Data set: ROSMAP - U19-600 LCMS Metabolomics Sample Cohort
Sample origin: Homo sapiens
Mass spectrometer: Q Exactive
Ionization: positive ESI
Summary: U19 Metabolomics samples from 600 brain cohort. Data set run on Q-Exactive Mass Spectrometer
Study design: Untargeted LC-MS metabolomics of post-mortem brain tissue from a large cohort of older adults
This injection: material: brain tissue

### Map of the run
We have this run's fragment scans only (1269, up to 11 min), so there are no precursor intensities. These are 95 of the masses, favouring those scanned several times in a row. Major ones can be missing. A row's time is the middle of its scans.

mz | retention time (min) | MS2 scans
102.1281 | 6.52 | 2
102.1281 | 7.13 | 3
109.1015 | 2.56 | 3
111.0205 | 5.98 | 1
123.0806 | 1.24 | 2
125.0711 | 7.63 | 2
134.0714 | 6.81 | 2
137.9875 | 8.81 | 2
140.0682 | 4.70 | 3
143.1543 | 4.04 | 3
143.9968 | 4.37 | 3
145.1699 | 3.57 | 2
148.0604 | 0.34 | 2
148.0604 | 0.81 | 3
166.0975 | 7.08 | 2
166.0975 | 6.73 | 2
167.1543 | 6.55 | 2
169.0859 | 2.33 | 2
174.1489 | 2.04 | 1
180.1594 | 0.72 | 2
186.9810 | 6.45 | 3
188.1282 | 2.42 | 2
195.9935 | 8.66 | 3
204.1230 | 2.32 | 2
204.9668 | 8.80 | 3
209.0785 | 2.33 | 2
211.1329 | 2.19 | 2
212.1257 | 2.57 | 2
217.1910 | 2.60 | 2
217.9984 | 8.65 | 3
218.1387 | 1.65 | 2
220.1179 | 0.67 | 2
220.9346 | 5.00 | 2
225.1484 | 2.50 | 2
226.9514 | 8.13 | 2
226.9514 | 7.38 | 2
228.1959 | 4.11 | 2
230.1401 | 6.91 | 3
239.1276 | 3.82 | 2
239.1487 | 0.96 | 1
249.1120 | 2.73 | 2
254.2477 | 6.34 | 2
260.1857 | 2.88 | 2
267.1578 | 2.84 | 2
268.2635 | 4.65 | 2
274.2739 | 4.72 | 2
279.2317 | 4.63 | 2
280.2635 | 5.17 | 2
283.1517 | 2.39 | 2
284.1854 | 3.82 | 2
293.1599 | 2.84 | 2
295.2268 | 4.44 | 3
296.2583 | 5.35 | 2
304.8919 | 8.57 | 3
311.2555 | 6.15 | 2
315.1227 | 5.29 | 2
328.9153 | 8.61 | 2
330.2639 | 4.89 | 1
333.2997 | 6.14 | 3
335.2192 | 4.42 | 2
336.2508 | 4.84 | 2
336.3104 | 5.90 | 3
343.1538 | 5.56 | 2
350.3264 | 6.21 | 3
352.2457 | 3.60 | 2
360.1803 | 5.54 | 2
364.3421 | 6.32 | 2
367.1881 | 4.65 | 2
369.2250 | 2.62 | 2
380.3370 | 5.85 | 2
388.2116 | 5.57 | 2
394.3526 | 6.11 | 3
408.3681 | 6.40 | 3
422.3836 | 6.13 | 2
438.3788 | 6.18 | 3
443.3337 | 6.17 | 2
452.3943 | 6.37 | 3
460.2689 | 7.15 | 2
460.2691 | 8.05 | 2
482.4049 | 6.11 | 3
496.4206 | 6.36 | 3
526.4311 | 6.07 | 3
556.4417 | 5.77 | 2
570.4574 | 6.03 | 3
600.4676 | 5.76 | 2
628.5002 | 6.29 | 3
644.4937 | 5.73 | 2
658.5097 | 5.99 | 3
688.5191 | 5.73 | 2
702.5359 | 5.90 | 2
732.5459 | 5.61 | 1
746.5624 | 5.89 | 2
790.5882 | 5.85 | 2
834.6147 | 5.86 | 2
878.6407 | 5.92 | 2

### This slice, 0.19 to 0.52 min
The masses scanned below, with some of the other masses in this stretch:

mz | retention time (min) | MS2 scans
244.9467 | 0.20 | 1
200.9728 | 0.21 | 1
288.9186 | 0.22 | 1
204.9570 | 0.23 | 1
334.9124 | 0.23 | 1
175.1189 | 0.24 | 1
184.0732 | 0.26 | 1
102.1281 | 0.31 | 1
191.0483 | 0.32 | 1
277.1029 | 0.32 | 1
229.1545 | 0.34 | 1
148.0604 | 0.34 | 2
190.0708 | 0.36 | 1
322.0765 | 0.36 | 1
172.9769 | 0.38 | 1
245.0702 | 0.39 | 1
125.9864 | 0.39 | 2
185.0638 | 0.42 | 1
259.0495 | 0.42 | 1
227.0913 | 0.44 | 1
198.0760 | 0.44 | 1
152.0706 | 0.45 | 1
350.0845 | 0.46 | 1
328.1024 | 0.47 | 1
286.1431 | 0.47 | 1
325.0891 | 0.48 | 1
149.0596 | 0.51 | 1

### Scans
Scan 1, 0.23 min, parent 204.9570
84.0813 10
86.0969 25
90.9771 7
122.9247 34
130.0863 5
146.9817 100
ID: Reads as inorganic or metal-containing ion. This scan alone may not settle the call. (p = 0.78)

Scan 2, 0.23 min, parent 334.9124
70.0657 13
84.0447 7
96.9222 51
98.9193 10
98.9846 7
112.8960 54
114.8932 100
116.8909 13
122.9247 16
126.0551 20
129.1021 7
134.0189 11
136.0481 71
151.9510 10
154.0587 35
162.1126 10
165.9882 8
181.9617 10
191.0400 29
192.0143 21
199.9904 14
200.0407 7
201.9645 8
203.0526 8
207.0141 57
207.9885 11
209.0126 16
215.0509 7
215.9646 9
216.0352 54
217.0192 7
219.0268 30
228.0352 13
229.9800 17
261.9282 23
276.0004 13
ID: Reads as inorganic or metal-containing ion. This scan alone may not settle the call. (p = 0.66)

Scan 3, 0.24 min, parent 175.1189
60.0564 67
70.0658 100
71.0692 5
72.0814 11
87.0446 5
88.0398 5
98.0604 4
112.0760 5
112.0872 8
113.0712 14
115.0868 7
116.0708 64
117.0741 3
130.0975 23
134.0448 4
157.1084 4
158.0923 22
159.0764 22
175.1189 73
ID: Tentatively Arginine, NC(N)=NCCCC(N)C(=O)O (C6H14N4O2, [M+H]+). (p = 0.68).
Chance of each structure for C6H14N4O2 [M+H]+:
- Arginine, NC(N)=NCCCC(N)C(=O)O 0.68
- other 0.32
Peak formulas, by exact mass:
- 175.1189: C6H15N4O2+ precursor
- 158.0923: C6H12N3O2+
- 157.1084: C6H13N4O+
- 130.0975: C5H12N3O+
- 116.0708: C5H10NO2+
- 115.0868: C5H11N2O+
- 113.0712: C5H9N2O+
- 112.0872: C5H10N3+
- 88.0398: C3H6NO2+
- 87.0446: C4H7O2+
- 72.0814: C4H10N+
- 70.0658: C4H8N+

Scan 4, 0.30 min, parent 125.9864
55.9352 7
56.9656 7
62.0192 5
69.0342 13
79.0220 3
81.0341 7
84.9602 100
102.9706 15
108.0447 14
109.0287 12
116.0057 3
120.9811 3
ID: Probably not a sample metabolite as such: calcium adduct ion, CaC3H4NO2+. (p = 0.65)

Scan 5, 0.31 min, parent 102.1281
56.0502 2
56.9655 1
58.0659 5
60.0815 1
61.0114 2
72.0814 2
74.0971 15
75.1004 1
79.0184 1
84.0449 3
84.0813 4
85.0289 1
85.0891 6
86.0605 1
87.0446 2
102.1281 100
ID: Likely Triethylamine, CCN(CC)CC (C6H15N, [M+H]+). (p = 0.73).
Chance of each structure for C6H15N [M+H]+:
- Triethylamine, CCN(CC)CC 0.73
- other 0.27
Peak formulas, by exact mass:
- 102.1281: C6H16N+ precursor
- 74.0971: C4H12N+
- 72.0814: C4H10N+
- 60.0815: C3H10N+
- 58.0659: C3H8N+

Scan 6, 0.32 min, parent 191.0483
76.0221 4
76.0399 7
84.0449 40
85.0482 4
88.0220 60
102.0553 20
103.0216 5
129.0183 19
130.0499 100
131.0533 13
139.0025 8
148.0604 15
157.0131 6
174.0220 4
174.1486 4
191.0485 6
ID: Ion C6H11N2O3S+, likely [M+H]+ of C6H10N2O3S; structure open. (p = 0.75). Class: Carboxylic acids and derivatives.
Chance of each structure for C6H10N2O3S [M+H]+:
- 2-[[(4R)-1,3-thiazolidine-4-carbonyl]amino]acetic acid, O=C(O)CNC(=O)C1CSCN1 (in silico) 0.11
- other 0.89
Peak formulas, by exact mass:
- 191.0485: C6H11N2O3S+ precursor
- 174.0220: C6H8NO3S+
- 130.0499: C5H8NO3+
- 103.0216: C4H7OS+
- 102.0553: C4H8NO2+
- 88.0220: C3H6NS+
- 84.0449: C4H6NO+
- 76.0399: C2H6NO2+
- 76.0221: C2H6NS+

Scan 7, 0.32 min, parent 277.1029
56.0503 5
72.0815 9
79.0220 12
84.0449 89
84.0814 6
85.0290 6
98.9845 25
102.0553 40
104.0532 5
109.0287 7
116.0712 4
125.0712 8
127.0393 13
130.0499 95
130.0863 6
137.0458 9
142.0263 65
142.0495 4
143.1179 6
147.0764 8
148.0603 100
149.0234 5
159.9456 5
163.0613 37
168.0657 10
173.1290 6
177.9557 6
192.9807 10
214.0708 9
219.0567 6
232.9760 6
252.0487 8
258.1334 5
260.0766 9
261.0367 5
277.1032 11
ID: Tentatively .gamma.-Glutamyl-L-glutamic Acid, NC(CCC(=O)NC(CCC(=O)O)C(=O)O)C(=O)O (C10H16N2O7, [M+H]+). (p = 0.58).
Chance of each structure for C10H16N2O7 [M+H]+:
- .gamma.-Glutamyl-L-glutamic Acid, NC(CCC(=O)NC(CCC(=O)O)C(=O)O)C(=O)O 0.58
- Glu-glu, NC(CCC(=O)O)C(=O)NC(CCC(=O)O)C(=O)O 0.11
- 2-[(4-amino-1-carboxy-4-oxobutyl)amino]pentanedioic acid, NC(=O)CCC(NC(CCC(=O)O)C(=O)O)C(=O)O 0.03
- other 0.28
Peak formulas, by exact mass:
- 277.1032: C10H17N2O7+ precursor
- 260.0766: C10H14NO7+
- 214.0708: C9H12NO5+
- 168.0657: C8H10NO3+
- 163.0613: C6H11O5+
- 149.0234: C8H5O3+
- 148.0603: C5H10NO4+
- 147.0764: C5H11N2O3+
- 143.1179: C7H15N2O+
- 142.0495: C6H8NO3+
- 142.0263: C6H6O4+•
- 130.0863: C6H12NO2+
- 130.0499: C5H8NO3+
- 127.0393: C6H7O3+
- 125.0712: C6H9N2O+
- 116.0712: C5H10NO2+
- 109.0287: C6H5O2+
- 102.0553: C4H8NO2+
- 85.0290: C4H5O2+
- 84.0814: C5H10N+
- 84.0449: C4H6NO+
- 72.0815: C4H10N+
- 56.0503: C3H6N+

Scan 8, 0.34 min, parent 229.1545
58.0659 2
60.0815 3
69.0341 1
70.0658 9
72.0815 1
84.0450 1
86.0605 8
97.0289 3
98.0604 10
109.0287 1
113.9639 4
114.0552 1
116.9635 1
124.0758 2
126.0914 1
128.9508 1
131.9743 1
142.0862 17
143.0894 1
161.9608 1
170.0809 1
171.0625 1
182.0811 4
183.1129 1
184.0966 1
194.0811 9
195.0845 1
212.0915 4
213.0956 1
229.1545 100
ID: Likely Tmap, CC(C(=O)N1CCCC1C(=O)[O-])[N+](C)(C)C (C11H21N2O3, [M]+). (p = 0.78).
Chance of each structure for C11H20N2O3 [M]+:
- Tmap, CC(C(=O)N1CCCC1C(=O)[O-])[N+](C)(C)C 0.78
- other 0.22
Peak formulas, by exact mass:
- 229.1545: C11H21N2O3+ precursor
- 184.0966: C9H14NO3+
- 170.0809: C8H12NO3+
- 142.0862: C7H12NO2+
- 126.0914: C7H12NO+
- 124.0758: C7H10NO+
- 114.0552: C5H8NO2+
- 109.0287: C6H5O2+
- 98.0604: C5H8NO+
- 97.0289: C5H5O2+
- 86.0605: C4H8NO+
- 84.0450: C4H6NO+
- 72.0815: C4H10N+
- 70.0658: C4H8N+ pyrrolinium (proline/pyrrolidine immonium)
- 69.0341: C4H5O+
- 60.0815: C3H10N+ protonated trimethylamine
- 58.0659: C3H8N+

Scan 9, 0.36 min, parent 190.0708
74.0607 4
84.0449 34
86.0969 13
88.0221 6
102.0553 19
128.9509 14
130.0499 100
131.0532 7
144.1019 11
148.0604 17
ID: Likely N-acetyl-dl-glutamic acid, CC(=O)NC(CCC(=O)O)C(=O)O (C7H11NO5, [M+H]+). (p = 0.88). Class: Carboxylic acids and derivatives.
Chance of each structure for C7H11NO5 [M+H]+:
- N-acetyl-dl-glutamic acid, CC(=O)NC(CCC(=O)O)C(=O)O 0.88
- other 0.12
Peak formulas, by exact mass:
- 148.0604: C5H10NO4+
- 130.0499: C5H8NO3+ (piece *CC(NC(C)=O)C(=O)O)
- 102.0553: C4H8NO2+
- 84.0449: C4H6NO+
- 74.0607: C3H8NO+

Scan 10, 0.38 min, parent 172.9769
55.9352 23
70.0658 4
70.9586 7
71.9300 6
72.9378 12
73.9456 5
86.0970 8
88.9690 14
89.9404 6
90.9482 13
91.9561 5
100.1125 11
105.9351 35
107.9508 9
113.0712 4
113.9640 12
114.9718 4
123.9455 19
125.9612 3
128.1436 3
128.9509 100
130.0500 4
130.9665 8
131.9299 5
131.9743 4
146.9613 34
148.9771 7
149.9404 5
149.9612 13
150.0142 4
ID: Reads as inorganic or metal-containing ion. (p = 0.80)

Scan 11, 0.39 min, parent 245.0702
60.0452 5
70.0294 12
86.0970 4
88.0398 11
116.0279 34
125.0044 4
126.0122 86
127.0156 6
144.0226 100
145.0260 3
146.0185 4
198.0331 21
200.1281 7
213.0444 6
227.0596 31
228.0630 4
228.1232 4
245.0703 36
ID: Ion formula probably C8H13N4O3S+. (p = 0.53).
Peak formulas, by exact mass:
- 245.0703: C8H13N4O3S+ precursor
- 227.0596: C8H11N4O2S+
- 213.0444: C7H9N4O2S+
- 198.0331: C7H8N3O2S+
- 144.0226: C4H6N3OS+
- 126.0122: C4H4N3S+
- 116.0279: C3H6N3S+
- 88.0398: C3H6NO2+
- 70.0294: C3H4NO+
- 60.0452: C2H6NO+

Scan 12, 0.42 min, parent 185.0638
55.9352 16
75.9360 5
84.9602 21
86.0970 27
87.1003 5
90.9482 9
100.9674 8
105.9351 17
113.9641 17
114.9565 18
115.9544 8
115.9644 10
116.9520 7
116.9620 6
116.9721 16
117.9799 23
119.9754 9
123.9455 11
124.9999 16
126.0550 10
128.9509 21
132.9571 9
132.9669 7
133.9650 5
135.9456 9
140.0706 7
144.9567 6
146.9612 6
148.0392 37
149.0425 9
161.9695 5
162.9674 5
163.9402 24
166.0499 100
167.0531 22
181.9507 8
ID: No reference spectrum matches. No formula scored well.

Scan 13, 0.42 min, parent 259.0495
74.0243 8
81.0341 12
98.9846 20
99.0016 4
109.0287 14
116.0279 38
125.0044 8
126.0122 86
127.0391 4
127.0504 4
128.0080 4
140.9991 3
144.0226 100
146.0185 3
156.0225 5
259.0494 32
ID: Ion C8H11N4O4S+, likely [M+H]+ of C8H10N4O4S; structure open. (p = 0.92).
Chance of each structure for C8H10N4O4S [M+H]+:
- CON=C(C(=O)NCC(=O)O)c1csc(N)n1 (in silico) 0.20
- Nc1nc(C(C=O)=NOCC(N)C(=O)O)cs1 0.04
- other 0.76
Peak formulas, by exact mass:
- 259.0494: C8H11N4O4S+ precursor
- 156.0225: C5H6N3OS+
- 144.0226: C4H6N3OS+
- 127.0504: C5H7N2O2+
- 127.0391: C6H7O3+
- 126.0122: C4H4N3S+
- 116.0279: C3H6N3S+
- 109.0287: C6H5O2+
- 81.0341: C5H5O+
- 74.0243: C2H4NO2+

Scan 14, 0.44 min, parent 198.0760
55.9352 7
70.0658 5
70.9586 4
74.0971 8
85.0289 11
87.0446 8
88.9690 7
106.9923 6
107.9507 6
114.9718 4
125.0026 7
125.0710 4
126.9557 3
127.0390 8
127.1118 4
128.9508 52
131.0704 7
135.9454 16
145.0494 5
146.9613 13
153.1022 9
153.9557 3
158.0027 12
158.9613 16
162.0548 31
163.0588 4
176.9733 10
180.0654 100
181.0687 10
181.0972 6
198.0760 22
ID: The ion is C9H12NO4+. (p = 0.92).
Peak formulas, by exact mass:
- 198.0760: C9H12NO4+ precursor
- 180.0654: C9H10NO3+
- 162.0548: C9H8NO2+
- 145.0494: C6H9O4+
- 131.0704: C6H11O3+
- 127.0390: C6H7O3+
- 87.0446: C4H7O2+
- 85.0289: C4H5O2+
- 70.0658: C4H8N+

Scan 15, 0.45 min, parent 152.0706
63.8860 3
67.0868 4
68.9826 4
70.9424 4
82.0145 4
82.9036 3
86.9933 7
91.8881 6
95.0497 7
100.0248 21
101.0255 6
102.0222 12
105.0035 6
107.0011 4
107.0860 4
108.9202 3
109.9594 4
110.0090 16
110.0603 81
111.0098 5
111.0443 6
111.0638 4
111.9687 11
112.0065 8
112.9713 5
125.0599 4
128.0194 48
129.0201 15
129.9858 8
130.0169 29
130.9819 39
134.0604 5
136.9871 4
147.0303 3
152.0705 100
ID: Tentatively Acetaminophen, CC(=O)Nc1ccc(O)cc1 (C8H9NO2, [M+H]+).

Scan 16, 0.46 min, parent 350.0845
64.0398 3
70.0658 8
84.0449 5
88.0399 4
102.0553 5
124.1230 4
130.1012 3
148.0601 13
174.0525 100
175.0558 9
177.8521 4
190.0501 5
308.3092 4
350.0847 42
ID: Tentatively Acetaminophen glucuronide, CC(=O)Nc1ccc(OC2OC(C(=O)O)C(O)C(O)C2O)cc1 or a related isomer (C14H17NO8, [M+Na]+). (p = 0.57).
Chance of each structure for C14H17NO8 [M+Na]+:
- Acetaminophen glucuronide, CC(=O)Nc1ccc(OC2OC(C(=O)O)C(O)C(O)C2O)cc1 0.42
- other 0.58
Peak formulas, by exact mass:
- 350.0847: C14H17NNaO8+ precursor
- 190.0501: C10H8NO3+
- 174.0525: C8H9NNaO2+
- 148.0601: C5H10NO4+
- 102.0553: C4H8NO2+
- 84.0449: C4H6NO+
- 70.0658: C4H8N+

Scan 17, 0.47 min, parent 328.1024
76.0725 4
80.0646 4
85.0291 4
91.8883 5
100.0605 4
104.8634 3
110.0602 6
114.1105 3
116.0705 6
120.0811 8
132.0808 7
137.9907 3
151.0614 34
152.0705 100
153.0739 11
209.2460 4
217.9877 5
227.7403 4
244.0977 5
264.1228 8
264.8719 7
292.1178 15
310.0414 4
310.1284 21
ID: Elutes with scan 16, and together they fit one molecule, C14H17NO8, as [M+Na]+ there and [M+H]+ here. Tentatively Acetaminophen glucuronide, CC(=O)Nc1ccc(OC2OC(C(=O)O)C(O)C(O)C2O)cc1 or a related isomer (C14H17NO8, [M+H]+). This scan alone may not settle the call. (p = 0.55).
Peak formulas, by exact mass:
- 152.0705: C8H10NO2+
- 151.0614: C5H11O5+
- 132.0808: C9H10N+
- 120.0811: C8H10N+
- 116.0705: C5H10NO2+
- 110.0602: C6H8NO+
- 85.0291: C4H5O2+

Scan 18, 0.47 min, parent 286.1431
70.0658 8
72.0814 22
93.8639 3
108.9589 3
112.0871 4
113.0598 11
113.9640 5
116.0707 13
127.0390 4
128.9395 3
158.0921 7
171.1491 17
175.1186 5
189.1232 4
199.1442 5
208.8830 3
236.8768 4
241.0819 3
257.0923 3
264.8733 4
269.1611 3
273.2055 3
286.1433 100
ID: Ion formula probably C17H20NO3+.

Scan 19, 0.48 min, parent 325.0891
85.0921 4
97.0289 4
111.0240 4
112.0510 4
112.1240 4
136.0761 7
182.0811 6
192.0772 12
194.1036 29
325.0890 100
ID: Ion formula probably C13H18NaO8+. This scan alone may not settle the call.

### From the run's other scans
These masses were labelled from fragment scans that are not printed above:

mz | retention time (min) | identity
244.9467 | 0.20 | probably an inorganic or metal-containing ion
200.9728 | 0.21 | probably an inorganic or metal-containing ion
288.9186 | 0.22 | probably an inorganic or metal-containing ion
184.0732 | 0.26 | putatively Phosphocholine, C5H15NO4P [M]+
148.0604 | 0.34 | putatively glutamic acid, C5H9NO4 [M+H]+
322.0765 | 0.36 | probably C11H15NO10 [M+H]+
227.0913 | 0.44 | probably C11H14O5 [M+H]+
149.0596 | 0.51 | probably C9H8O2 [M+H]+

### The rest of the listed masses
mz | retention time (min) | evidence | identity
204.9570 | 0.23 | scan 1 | probably an inorganic or metal-containing ion
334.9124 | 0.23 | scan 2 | probably an inorganic or metal-containing ion
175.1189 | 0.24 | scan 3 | tentatively Arginine, C6H14N4O2 [M+H]+
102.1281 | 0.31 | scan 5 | likely Triethylamine, C6H15N [M+H]+, usually a lab contaminant
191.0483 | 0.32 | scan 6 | probably C6H10N2O3S [M+H]+
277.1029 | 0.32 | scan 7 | tentatively .gamma.-Glutamyl-L-glutamic Acid, C10H16N2O7 [M+H]+
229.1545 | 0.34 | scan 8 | likely Tmap, C11H21N2O3 [M]+
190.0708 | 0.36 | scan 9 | likely N-acetyl-dl-glutamic acid, C7H11NO5 [M+H]+
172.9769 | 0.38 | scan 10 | probably an inorganic or metal-containing ion
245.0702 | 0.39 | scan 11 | tentatively C8H13N4O3S+
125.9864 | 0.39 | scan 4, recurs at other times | probably a calcium adduct ion (perhaps background, or a peak's tail)
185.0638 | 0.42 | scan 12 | no label
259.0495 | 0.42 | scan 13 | probably C8H10N4O4S [M+H]+
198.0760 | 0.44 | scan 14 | C9H12NO4+
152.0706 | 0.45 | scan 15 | tentatively Acetaminophen, C8H9NO2 [M+H]+
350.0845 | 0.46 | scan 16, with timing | probably [M+Na]+ of the molecule that gives 328.1024 (tentatively Acetaminophen glucuronide or an isomer)
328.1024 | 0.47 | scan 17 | tentatively Acetaminophen glucuronide or an isomer, C14H17NO8 [M+H]+
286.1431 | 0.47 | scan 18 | tentatively C17H20NO3+
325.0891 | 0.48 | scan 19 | tentatively C13H18NaO8+

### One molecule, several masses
- At 0.47 min, 2 masses probably come from one molecule, tentatively Acetaminophen glucuronide or an isomer (C14H17NO8): 328.1024 [M+H]+ and 350.0845 [M+Na]+.